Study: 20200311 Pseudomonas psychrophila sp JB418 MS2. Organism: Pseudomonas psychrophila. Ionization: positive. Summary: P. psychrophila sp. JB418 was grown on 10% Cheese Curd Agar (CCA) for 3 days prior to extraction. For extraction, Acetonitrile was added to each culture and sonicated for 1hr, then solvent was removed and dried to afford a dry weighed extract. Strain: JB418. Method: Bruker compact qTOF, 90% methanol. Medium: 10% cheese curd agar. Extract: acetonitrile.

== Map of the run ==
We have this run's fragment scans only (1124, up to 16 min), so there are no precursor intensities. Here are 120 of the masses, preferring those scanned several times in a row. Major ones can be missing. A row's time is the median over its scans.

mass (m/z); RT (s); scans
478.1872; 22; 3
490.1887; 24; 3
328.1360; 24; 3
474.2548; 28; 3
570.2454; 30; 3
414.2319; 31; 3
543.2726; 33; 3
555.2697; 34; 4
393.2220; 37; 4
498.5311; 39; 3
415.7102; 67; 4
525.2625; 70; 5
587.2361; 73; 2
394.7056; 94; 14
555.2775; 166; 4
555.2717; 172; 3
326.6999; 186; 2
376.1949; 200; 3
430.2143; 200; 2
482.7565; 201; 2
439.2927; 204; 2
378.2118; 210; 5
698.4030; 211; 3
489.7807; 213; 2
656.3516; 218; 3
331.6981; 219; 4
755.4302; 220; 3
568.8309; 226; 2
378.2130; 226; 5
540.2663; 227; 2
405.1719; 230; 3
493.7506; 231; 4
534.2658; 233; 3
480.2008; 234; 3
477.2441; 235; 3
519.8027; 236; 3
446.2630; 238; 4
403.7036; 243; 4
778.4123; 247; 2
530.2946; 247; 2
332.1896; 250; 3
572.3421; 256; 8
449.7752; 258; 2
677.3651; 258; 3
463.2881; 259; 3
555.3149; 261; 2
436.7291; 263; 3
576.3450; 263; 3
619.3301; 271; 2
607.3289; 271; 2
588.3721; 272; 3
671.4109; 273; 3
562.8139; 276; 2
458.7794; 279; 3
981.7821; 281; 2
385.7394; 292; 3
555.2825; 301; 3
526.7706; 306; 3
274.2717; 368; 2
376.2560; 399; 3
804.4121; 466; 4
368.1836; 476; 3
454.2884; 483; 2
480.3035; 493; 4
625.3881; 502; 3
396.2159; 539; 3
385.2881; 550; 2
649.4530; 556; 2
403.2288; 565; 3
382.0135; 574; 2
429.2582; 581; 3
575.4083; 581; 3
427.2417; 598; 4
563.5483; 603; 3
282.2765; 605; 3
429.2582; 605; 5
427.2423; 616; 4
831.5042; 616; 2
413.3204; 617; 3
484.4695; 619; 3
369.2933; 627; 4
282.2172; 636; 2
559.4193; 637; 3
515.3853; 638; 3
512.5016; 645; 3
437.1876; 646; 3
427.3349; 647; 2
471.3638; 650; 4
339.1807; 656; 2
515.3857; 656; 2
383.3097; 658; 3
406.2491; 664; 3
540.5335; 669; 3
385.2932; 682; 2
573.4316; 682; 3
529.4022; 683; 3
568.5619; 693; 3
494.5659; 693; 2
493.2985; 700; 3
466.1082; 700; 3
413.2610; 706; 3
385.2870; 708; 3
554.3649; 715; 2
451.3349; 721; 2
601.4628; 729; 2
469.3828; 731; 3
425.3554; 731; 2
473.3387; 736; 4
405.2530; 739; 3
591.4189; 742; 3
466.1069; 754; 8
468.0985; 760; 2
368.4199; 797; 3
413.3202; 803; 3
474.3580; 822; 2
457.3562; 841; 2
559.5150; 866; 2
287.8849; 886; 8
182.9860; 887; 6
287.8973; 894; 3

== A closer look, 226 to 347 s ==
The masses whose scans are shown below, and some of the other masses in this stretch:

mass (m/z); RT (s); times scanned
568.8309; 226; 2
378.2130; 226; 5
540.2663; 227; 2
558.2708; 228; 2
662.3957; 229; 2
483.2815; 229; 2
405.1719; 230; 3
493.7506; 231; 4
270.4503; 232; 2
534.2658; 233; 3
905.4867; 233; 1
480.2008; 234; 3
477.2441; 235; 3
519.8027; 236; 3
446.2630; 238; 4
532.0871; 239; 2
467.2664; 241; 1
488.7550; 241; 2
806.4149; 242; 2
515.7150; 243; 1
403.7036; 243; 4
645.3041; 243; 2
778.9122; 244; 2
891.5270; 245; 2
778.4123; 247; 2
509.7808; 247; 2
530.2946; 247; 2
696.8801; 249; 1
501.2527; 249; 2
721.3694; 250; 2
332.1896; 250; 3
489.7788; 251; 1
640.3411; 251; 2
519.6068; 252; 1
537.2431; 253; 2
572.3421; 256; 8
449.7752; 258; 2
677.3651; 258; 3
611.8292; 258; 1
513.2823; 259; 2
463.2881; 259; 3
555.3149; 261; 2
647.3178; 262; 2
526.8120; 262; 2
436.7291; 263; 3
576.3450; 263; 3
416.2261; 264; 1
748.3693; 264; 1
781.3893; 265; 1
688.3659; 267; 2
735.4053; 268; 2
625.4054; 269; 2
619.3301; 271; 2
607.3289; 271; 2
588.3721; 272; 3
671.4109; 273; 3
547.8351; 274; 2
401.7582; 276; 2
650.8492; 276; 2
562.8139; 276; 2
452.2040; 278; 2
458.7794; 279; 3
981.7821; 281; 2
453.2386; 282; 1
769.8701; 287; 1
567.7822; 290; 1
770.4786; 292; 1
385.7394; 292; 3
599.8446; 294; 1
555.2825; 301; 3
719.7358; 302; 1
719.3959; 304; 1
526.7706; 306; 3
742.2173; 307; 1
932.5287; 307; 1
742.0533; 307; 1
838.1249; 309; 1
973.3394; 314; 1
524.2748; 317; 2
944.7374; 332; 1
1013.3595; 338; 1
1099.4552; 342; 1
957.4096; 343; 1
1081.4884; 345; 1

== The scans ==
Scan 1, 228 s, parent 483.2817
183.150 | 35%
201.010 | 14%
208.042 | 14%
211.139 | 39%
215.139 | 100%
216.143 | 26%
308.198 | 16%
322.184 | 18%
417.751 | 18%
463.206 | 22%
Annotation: Unassigned.

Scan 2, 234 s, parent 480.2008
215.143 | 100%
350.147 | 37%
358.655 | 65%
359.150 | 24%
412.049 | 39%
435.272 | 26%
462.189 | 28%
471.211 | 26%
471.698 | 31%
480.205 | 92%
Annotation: Precursor loses H2O to 462.189.

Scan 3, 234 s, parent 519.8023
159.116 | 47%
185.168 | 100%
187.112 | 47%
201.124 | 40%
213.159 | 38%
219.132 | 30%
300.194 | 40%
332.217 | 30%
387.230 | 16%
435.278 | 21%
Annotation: Fragments with one fitting formula: 159.116 C12H15+.

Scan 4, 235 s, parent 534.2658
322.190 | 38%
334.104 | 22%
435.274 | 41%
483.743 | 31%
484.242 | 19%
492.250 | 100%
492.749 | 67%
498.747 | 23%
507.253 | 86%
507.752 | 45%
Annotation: Precursor loses HCN to 507.253.

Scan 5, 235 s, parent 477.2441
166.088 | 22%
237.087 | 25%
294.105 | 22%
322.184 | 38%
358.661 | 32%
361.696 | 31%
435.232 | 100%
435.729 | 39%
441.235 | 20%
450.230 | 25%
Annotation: Precursor loses HCN to 450.230, C2H2O to 435.232.

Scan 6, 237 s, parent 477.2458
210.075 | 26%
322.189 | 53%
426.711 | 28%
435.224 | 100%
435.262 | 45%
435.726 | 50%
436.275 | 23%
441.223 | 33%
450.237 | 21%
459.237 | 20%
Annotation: Precursor loses HCN to 450.237, 2 H2O to 441.223.

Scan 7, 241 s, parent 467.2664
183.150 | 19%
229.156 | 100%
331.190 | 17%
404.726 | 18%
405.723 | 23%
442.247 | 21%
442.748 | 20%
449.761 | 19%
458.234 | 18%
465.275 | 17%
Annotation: Ranked ion formulas (unconfirmed): C26H35N4O4+, score 0.16.

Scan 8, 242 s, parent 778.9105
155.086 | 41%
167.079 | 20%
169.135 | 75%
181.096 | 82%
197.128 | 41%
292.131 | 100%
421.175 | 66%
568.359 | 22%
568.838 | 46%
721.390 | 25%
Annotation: Fragments with one fitting formula: 155.086 C12H11+.

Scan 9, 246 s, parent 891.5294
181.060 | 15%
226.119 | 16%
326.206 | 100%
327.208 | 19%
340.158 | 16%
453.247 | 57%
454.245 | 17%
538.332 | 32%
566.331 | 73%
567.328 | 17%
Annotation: Tentatively CCC(C)C(NC(=O)C(CC(N)=O)NC(=O)C(CCC(N)=O)NC(=O)C1CCCN1C(=O)C(N)CC(C)C)C(=O)N1CCCC1C(=O)N1CCCC1C(=O)NC(CC(C)C)C(=O)O or a related isomer (C42H70N10O11, [M+H]+). Estimated probability 0.51.
Peak formulas, by exact mass:
226.119 = C10H16N3O3+
181.060 = C8H9N2O3+
Candidates for C42H70N10O11 [M+H]+, with the chance of each:
CCC(C)C(NC(=O)C(CC(N)=O)NC(=O)C(CCC(N)=O)NC(=O)C1CCCN1C(=O)C(N)CC(C)C)C(=O)N1CCCC1C(=O)N1CCCC1C(=O)NC(CC(C)C)C(=O)O 13%
none of these 87%

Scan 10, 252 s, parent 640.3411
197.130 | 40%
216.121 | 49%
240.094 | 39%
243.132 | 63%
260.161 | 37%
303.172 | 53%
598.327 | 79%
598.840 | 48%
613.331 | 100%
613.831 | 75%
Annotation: Precursor loses HCN to 613.331, C2H2O to 598.327.

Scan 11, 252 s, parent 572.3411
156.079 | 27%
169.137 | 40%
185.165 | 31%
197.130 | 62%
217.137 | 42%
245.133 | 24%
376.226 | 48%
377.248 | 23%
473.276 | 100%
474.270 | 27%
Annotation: Tentatively CC(C)CC(NC(=O)C(Cc1ccccc1)NC(=O)C1CCCN1C(=O)C1CCCN1C(=O)C(N)C(C)C)C(=O)O or a related isomer (C30H45N5O6, [M+H]+). A better scan would help confirm this. Estimated probability 0.52.
Peak formulas, by exact mass:
474.270 = C24H36N5O5+ (loss of C6H10O)
473.276 = C25H37N4O5+ (loss of C5H9NO)
377.248 = C26H33O2+ (loss of C4H13N5O4)
376.226 = C25H30NO2+ (loss of C5H16N4O4)
245.133 = C19H17+
185.165 = C10H21N2O+
Candidates for C30H45N5O6 [M+H]+, with the chance of each:
CC(C)CC(NC(=O)C(Cc1ccccc1)NC(=O)C1CCCN1C(=O)C1CCCN1C(=O)C(N)C(C)C)C(=O)O 36%
CCC(C)C(NC(=O)C(Cc1ccccc1)NC(=O)C1CCCN1C(=O)C1CCCN1C(=O)C(N)C(C)C)C(=O)O (in silico) 3%
none of these 61%

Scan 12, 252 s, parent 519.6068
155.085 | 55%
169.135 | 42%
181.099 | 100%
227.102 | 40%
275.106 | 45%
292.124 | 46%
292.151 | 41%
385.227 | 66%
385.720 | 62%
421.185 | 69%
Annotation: Fragments with one fitting formula: 155.085 C12H11+.

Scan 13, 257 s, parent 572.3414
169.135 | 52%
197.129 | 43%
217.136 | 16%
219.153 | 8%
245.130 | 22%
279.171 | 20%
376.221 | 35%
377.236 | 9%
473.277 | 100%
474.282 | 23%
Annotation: Tentatively CC(C)CC(NC(=O)C(Cc1ccccc1)NC(=O)C1CCCN1C(=O)C1CCCN1C(=O)C(N)C(C)C)C(=O)O or a related isomer (C30H45N5O6, [M+H]+). Estimated probability 0.52. Likely class: Polypeptides.
Peak formulas, by exact mass:
473.277 = C25H37N4O5+ (loss of C5H9NO)
279.171 = C15H23N2O3+
197.129 = C10H17N2O2+

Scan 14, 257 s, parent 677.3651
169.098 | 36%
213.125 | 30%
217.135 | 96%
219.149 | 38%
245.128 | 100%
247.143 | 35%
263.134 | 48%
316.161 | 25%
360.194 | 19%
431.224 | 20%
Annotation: Tentatively CC(NC(=O)C(NC(=O)C(N)Cc1ccccc1)C(C)C)C(=O)N1CCCC1C(=O)NC(Cc1ccccc1)C(=O)N1CCCC1C(=O)O or a related isomer (C36H48N6O7, [M+H]+). Estimated probability 0.69.
Peak formulas, by exact mass:
360.194 = C24H26NO2+
316.161 = C12H22N5O5+
263.134 = C9H19N4O5+
245.128 = C14H17N2O2+
219.149 = C13H19N2O+
217.135 = C13H17N2O+
213.125 = C13H15N3+•
169.098 = C8H13N2O2+

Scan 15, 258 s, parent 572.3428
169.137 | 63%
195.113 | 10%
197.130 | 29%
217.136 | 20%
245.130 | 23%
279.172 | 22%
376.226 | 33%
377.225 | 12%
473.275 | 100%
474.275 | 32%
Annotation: Tentatively CC(C)CC(NC(=O)C(Cc1ccccc1)NC(=O)C1CCCN1C(=O)C1CCCN1C(=O)C(N)C(C)C)C(=O)O or a related isomer (C30H45N5O6, [M+H]+). Estimated probability 0.52.
Peak formulas, by exact mass:
474.275 = C29H36N3O3+
473.275 = C25H37N4O5+ (loss of C5H9NO)
376.226 = C25H30NO2+ (loss of C5H16N4O4)
279.172 = C15H23N2O3+
245.130 = C14H17N2O2+
195.113 = C10H15N2O2+

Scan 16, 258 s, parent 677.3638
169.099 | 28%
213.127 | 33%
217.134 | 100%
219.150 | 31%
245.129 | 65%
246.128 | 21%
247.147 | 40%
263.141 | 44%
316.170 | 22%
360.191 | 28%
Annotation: Likely CC(NC(=O)C(NC(=O)C(N)Cc1ccccc1)C(C)C)C(=O)N1CCCC1C(=O)NC(Cc1ccccc1)C(=O)N1CCCC1C(=O)O or a close isomer (C36H48N6O7, [M+H]+). Estimated probability 0.71.
Peak formulas, by exact mass:
360.191 = C19H26N3O4+
316.170 = C22H22NO+
247.147 = C19H19+
246.128 = C18H16N+
245.129 = C14H17N2O2+
219.150 = C13H19N2O+
217.134 = C13H17N2O+
213.127 = C15H17O+

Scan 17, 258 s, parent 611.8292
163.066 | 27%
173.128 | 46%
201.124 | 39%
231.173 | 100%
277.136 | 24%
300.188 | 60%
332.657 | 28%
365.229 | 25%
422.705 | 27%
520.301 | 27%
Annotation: Not annotated.

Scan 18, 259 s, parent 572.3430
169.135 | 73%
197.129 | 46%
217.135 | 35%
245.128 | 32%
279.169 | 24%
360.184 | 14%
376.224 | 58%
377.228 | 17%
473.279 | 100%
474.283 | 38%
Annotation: Tentatively CC(C)CC(NC(=O)C(Cc1ccccc1)NC(=O)C1CCCN1C(=O)C1CCCN1C(=O)C(N)C(C)C)C(=O)O or a related isomer (C30H45N5O6, [M+H]+). Estimated probability 0.52.
Peak formulas, by exact mass:
376.224 = C20H30N3O4+ (loss of C10H16N2O2)
279.169 = C15H23N2O3+
245.128 = C14H17N2O2+
217.135 = C13H17N2O+
197.129 = C10H17N2O2+
Candidates for C30H45N5O6 [M+H]+, with the chance of each:
CC(C)CC(NC(=O)C(Cc1ccccc1)NC(=O)C1CCCN1C(=O)C1CCCN1C(=O)C(N)C(C)C)C(=O)O 30%
CCC(C)C(NC(=O)C(Cc1ccccc1)NC(=O)C1CCCN1C(=O)C1CCCN1C(=O)C(N)C(C)C)C(=O)O (in silico) 3%
none of these 67%

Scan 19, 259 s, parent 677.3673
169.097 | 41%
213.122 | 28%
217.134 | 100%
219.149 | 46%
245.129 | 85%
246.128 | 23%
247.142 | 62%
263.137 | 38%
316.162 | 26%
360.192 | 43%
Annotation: Likely CC(NC(=O)C(NC(=O)C(N)Cc1ccccc1)C(C)C)C(=O)N1CCCC1C(=O)NC(Cc1ccccc1)C(=O)N1CCCC1C(=O)O or a close isomer (C36H48N6O7, [M+H]+). Estimated probability 0.72. Likely class: Polypeptides.
Peak formulas, by exact mass:
360.192 = C19H26N3O4+
316.162 = C12H22N5O5+
246.128 = C18H16N+
245.129 = C14H17N2O2+
219.149 = C13H19N2O+
217.134 = C13H17N2O+
213.122 = C10H17N2O3+
169.097 = C8H13N2O2+

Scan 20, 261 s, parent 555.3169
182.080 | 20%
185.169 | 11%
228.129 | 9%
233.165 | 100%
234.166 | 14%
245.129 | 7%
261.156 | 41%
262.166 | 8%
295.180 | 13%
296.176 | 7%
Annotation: Tentative composition C30H43N4O6+. Estimated probability 0.59.
Peak formulas, by exact mass:
296.176 = C18H22N3O+
295.180 = C19H23N2O+
262.166 = C12H24NO5+
261.156 = C10H21N4O4+
245.129 = C14H17N2O2+
233.165 = C14H21N2O+
182.080 = C9H12NO3+

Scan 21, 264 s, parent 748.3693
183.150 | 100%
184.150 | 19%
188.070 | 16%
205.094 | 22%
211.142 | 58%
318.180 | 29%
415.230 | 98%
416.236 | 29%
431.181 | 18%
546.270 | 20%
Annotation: Tentative composition C35H54N7O9S+. Estimated probability 0.57.
Peak formulas, by exact mass:
318.180 = C17H24N3O3+
211.142 = C9H17N5O+•
183.150 = C10H19N2O+
Candidates for C35H53N7O9S [M+H]+, with the chance of each:
CSCCC(NC(=O)C(NC(=O)C(N)C(C)O)C(C)O)C(=O)N1CCCC1C(=O)NC(CC(C)C)C(=O)NC(Cc1c[nH]c2ccccc12)C(=O)O 32%
none of these 68%

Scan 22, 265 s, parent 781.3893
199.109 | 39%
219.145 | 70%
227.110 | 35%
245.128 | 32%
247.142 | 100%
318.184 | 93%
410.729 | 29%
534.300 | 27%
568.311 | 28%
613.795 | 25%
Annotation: No confident match or formula.

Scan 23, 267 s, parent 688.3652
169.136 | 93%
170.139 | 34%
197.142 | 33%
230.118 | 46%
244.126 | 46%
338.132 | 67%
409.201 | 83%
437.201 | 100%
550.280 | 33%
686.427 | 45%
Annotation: No confident match or formula.

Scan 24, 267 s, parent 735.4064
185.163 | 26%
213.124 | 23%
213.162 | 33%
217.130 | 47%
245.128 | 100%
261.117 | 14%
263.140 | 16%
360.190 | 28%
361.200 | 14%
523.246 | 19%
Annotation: Tentatively CC(C)CC(N)C(=O)NC(C(=O)NC(Cc1ccc(O)cc1)C(=O)N1CCCC1C(=O)NC(Cc1ccccc1)C(=O)N1CCCC1C(=O)O)C(C)C or a related isomer (C39H54N6O8, [M+H]+). Estimated probability 0.52. Likely class: Polypeptides.
Peak formulas, by exact mass:
523.246 = C29H35N2O7+
360.190 = C19H26N3O4+
263.140 = C14H19N2O3+
245.128 = C14H17N2O2+
213.124 = C10H17N2O3+
Candidates for C39H54N6O8 [M+H]+, with the chance of each:
CC(C)CC(N)C(=O)NC(C(=O)NC(Cc1ccc(O)cc1)C(=O)N1CCCC1C(=O)NC(Cc1ccccc1)C(=O)N1CCCC1C(=O)O)C(C)C 38%
CCC(C)C(NC(=O)C(N)C(C)C)C(=O)NC(Cc1ccc(O)cc1)C(=O)N1CCCC1C(=O)NC(Cc1ccccc1)C(=O)N1CCCC1C(=O)O (in silico) 3%
none of these 59%

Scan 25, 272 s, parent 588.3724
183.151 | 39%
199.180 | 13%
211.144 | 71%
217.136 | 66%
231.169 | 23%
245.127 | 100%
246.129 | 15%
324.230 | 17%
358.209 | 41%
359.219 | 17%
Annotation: Likely formula C31H49N5O6 ([M+H]+, ion C31H50N5O6+). Estimated probability 0.95. Likely class: Polypeptides.
Peak formulas, by exact mass:
359.219 = C17H31N2O6+
358.209 = C15H28N5O5+
211.144 = C11H19N2O2+
199.180 = C11H23N2O+
Candidates for C31H49N5O6 [M+H]+, with the chance of each:
CCC(C)C(NC(=O)C(NC(=O)C1CCCN1C(=O)C(N)Cc1ccccc1)C(C)CC)C(=O)NC(C(=O)O)C(C)C 15%
CCC(C)C(NC(=O)C1CCCN1C(=O)C(N)Cc1ccccc1)C(=O)NC(CC(C)C)C(=O)NC(C(=O)O)C(C)C 4%
none of these 81%

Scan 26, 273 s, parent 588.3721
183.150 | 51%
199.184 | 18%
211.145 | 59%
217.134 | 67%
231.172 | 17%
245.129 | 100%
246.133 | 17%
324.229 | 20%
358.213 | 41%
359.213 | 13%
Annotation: Likely formula C31H49N5O6 ([M+H]+, ion C31H50N5O6+). Estimated probability 0.96. Likely class: Polypeptides.
Peak formulas, by exact mass:
358.213 = C20H28N3O3+
324.229 = C17H30N3O3+
245.129 = C14H17N2O2+
231.172 = C11H23N2O3+
217.134 = C13H17N2O+
211.145 = C11H19N2O2+
183.150 = C10H19N2O+
Candidates for C31H49N5O6 [M+H]+, with the chance of each:
CCC(C)C(NC(=O)C(NC(=O)C1CCCN1C(=O)C(N)Cc1ccccc1)C(C)CC)C(=O)NC(C(=O)O)C(C)C 15%
CCC(C)C(NC(=O)C1CCCN1C(=O)C(N)Cc1ccccc1)C(=O)NC(CC(C)C)C(=O)NC(C(=O)O)C(C)C 4%
none of these 81%

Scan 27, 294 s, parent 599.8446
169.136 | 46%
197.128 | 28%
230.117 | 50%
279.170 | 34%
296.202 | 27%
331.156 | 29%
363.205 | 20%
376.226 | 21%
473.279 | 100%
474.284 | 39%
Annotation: Unassigned.

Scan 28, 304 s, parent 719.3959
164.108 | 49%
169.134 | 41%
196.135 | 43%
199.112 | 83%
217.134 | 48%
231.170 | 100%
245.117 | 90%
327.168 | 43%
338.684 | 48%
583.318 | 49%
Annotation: Fragments with one fitting formula: 169.134 C9H17N2O+, 164.108 C10H14NO+.

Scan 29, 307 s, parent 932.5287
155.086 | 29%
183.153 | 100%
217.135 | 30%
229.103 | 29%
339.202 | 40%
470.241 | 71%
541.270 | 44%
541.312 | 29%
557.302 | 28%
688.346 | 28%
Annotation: Fragments with one fitting formula: 155.086 C12H11+.

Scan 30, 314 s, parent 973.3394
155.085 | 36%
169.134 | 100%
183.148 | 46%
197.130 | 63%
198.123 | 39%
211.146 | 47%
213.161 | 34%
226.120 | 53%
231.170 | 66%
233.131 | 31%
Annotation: Fragments with one fitting formula: 169.134 C9H17N2O+, 155.085 C12H11+.

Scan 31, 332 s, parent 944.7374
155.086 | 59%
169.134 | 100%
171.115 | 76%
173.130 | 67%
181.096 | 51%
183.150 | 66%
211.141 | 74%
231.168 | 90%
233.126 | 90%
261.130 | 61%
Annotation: Fragments with one fitting formula: 169.134 C9H17N2O+, 155.086 C12H11+.

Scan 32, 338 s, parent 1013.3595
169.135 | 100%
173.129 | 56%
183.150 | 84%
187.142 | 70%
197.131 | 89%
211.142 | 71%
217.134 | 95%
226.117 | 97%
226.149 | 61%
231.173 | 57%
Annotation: Fragments with one fitting formula: 169.135 C9H17N2O+.

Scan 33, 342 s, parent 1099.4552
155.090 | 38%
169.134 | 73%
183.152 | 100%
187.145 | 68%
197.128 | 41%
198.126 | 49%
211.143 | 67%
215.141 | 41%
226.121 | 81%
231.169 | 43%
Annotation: Fragments with one fitting formula: 169.134 C9H17N2O+.

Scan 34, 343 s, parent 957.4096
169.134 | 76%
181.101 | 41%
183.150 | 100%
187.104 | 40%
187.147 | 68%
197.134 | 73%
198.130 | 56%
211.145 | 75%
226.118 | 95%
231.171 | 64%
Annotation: Fragments with one fitting formula: 169.134 C9H17N2O+.

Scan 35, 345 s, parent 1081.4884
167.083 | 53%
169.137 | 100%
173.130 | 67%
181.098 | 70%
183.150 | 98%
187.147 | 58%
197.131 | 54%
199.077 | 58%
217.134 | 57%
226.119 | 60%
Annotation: No annotation.

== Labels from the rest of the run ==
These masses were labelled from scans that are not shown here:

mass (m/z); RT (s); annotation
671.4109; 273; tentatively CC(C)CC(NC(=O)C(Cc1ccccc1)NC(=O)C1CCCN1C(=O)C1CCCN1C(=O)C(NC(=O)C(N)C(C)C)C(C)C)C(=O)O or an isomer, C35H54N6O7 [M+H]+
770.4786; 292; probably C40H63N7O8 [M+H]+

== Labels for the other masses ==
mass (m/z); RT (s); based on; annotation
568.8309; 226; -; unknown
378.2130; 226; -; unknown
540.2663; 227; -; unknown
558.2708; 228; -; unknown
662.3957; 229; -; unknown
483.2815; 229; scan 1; unknown
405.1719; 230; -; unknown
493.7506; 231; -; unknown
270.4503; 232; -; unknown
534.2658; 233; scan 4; unknown
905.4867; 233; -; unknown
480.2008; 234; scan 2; unknown
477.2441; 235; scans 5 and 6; unknown
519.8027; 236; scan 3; unknown
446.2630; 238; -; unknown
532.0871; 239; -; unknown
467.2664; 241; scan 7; unknown
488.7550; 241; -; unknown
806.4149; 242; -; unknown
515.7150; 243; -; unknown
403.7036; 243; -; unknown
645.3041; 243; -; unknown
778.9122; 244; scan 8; unknown
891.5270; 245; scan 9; tentatively CCC(C)C(NC(=O)C(CC(N)=O)NC(=O)C(CCC(N)=O)NC(=O)C1CCCN1C(=O)C(N)CC(C)C)C(=O)N1CCCC1C(=O)N1CCCC1C(=O)NC(CC(C)C)C(=O)O or an isomer, C42H70N10O11 [M+H]+
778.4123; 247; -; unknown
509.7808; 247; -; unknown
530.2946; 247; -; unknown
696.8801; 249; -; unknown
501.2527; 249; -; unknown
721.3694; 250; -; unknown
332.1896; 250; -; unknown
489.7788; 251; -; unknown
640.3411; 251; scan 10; unknown
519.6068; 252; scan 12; unknown
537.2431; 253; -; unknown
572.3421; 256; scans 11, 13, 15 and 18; tentatively CC(C)CC(NC(=O)C(Cc1ccccc1)NC(=O)C1CCCN1C(=O)C1CCCN1C(=O)C(N)C(C)C)C(=O)O or an isomer, C30H45N5O6 [M+H]+
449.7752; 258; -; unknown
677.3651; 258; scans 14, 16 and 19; likely CC(NC(=O)C(NC(=O)C(N)Cc1ccccc1)C(C)C)C(=O)N1CCCC1C(=O)NC(Cc1ccccc1)C(=O)N1CCCC1C(=O)O or an isomer, C36H48N6O7 [M+H]+
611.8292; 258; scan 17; unknown
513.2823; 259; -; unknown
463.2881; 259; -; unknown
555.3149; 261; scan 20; tentatively C30H43N4O6+
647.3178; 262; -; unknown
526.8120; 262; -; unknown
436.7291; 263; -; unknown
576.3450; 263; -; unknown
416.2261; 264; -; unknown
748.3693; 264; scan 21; tentatively C35H54N7O9S+
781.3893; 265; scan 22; unknown
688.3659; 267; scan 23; unknown
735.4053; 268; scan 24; tentatively CC(C)CC(N)C(=O)NC(C(=O)NC(Cc1ccc(O)cc1)C(=O)N1CCCC1C(=O)NC(Cc1ccccc1)C(=O)N1CCCC1C(=O)O)C(C)C or an isomer, C39H54N6O8 [M+H]+
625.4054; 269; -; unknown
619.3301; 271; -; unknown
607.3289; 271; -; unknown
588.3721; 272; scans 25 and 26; probably C31H49N5O6 [M+H]+
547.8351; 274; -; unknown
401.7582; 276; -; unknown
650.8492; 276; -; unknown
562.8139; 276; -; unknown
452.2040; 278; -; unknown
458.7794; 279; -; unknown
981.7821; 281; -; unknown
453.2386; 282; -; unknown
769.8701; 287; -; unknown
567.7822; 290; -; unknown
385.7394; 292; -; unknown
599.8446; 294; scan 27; unknown
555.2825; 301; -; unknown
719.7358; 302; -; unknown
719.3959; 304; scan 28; unknown
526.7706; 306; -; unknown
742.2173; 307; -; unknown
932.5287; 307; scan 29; unknown
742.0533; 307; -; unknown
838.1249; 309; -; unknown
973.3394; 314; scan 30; unknown
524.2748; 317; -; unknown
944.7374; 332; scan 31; unknown
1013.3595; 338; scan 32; unknown
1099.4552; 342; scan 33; unknown
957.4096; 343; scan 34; unknown
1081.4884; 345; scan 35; unknown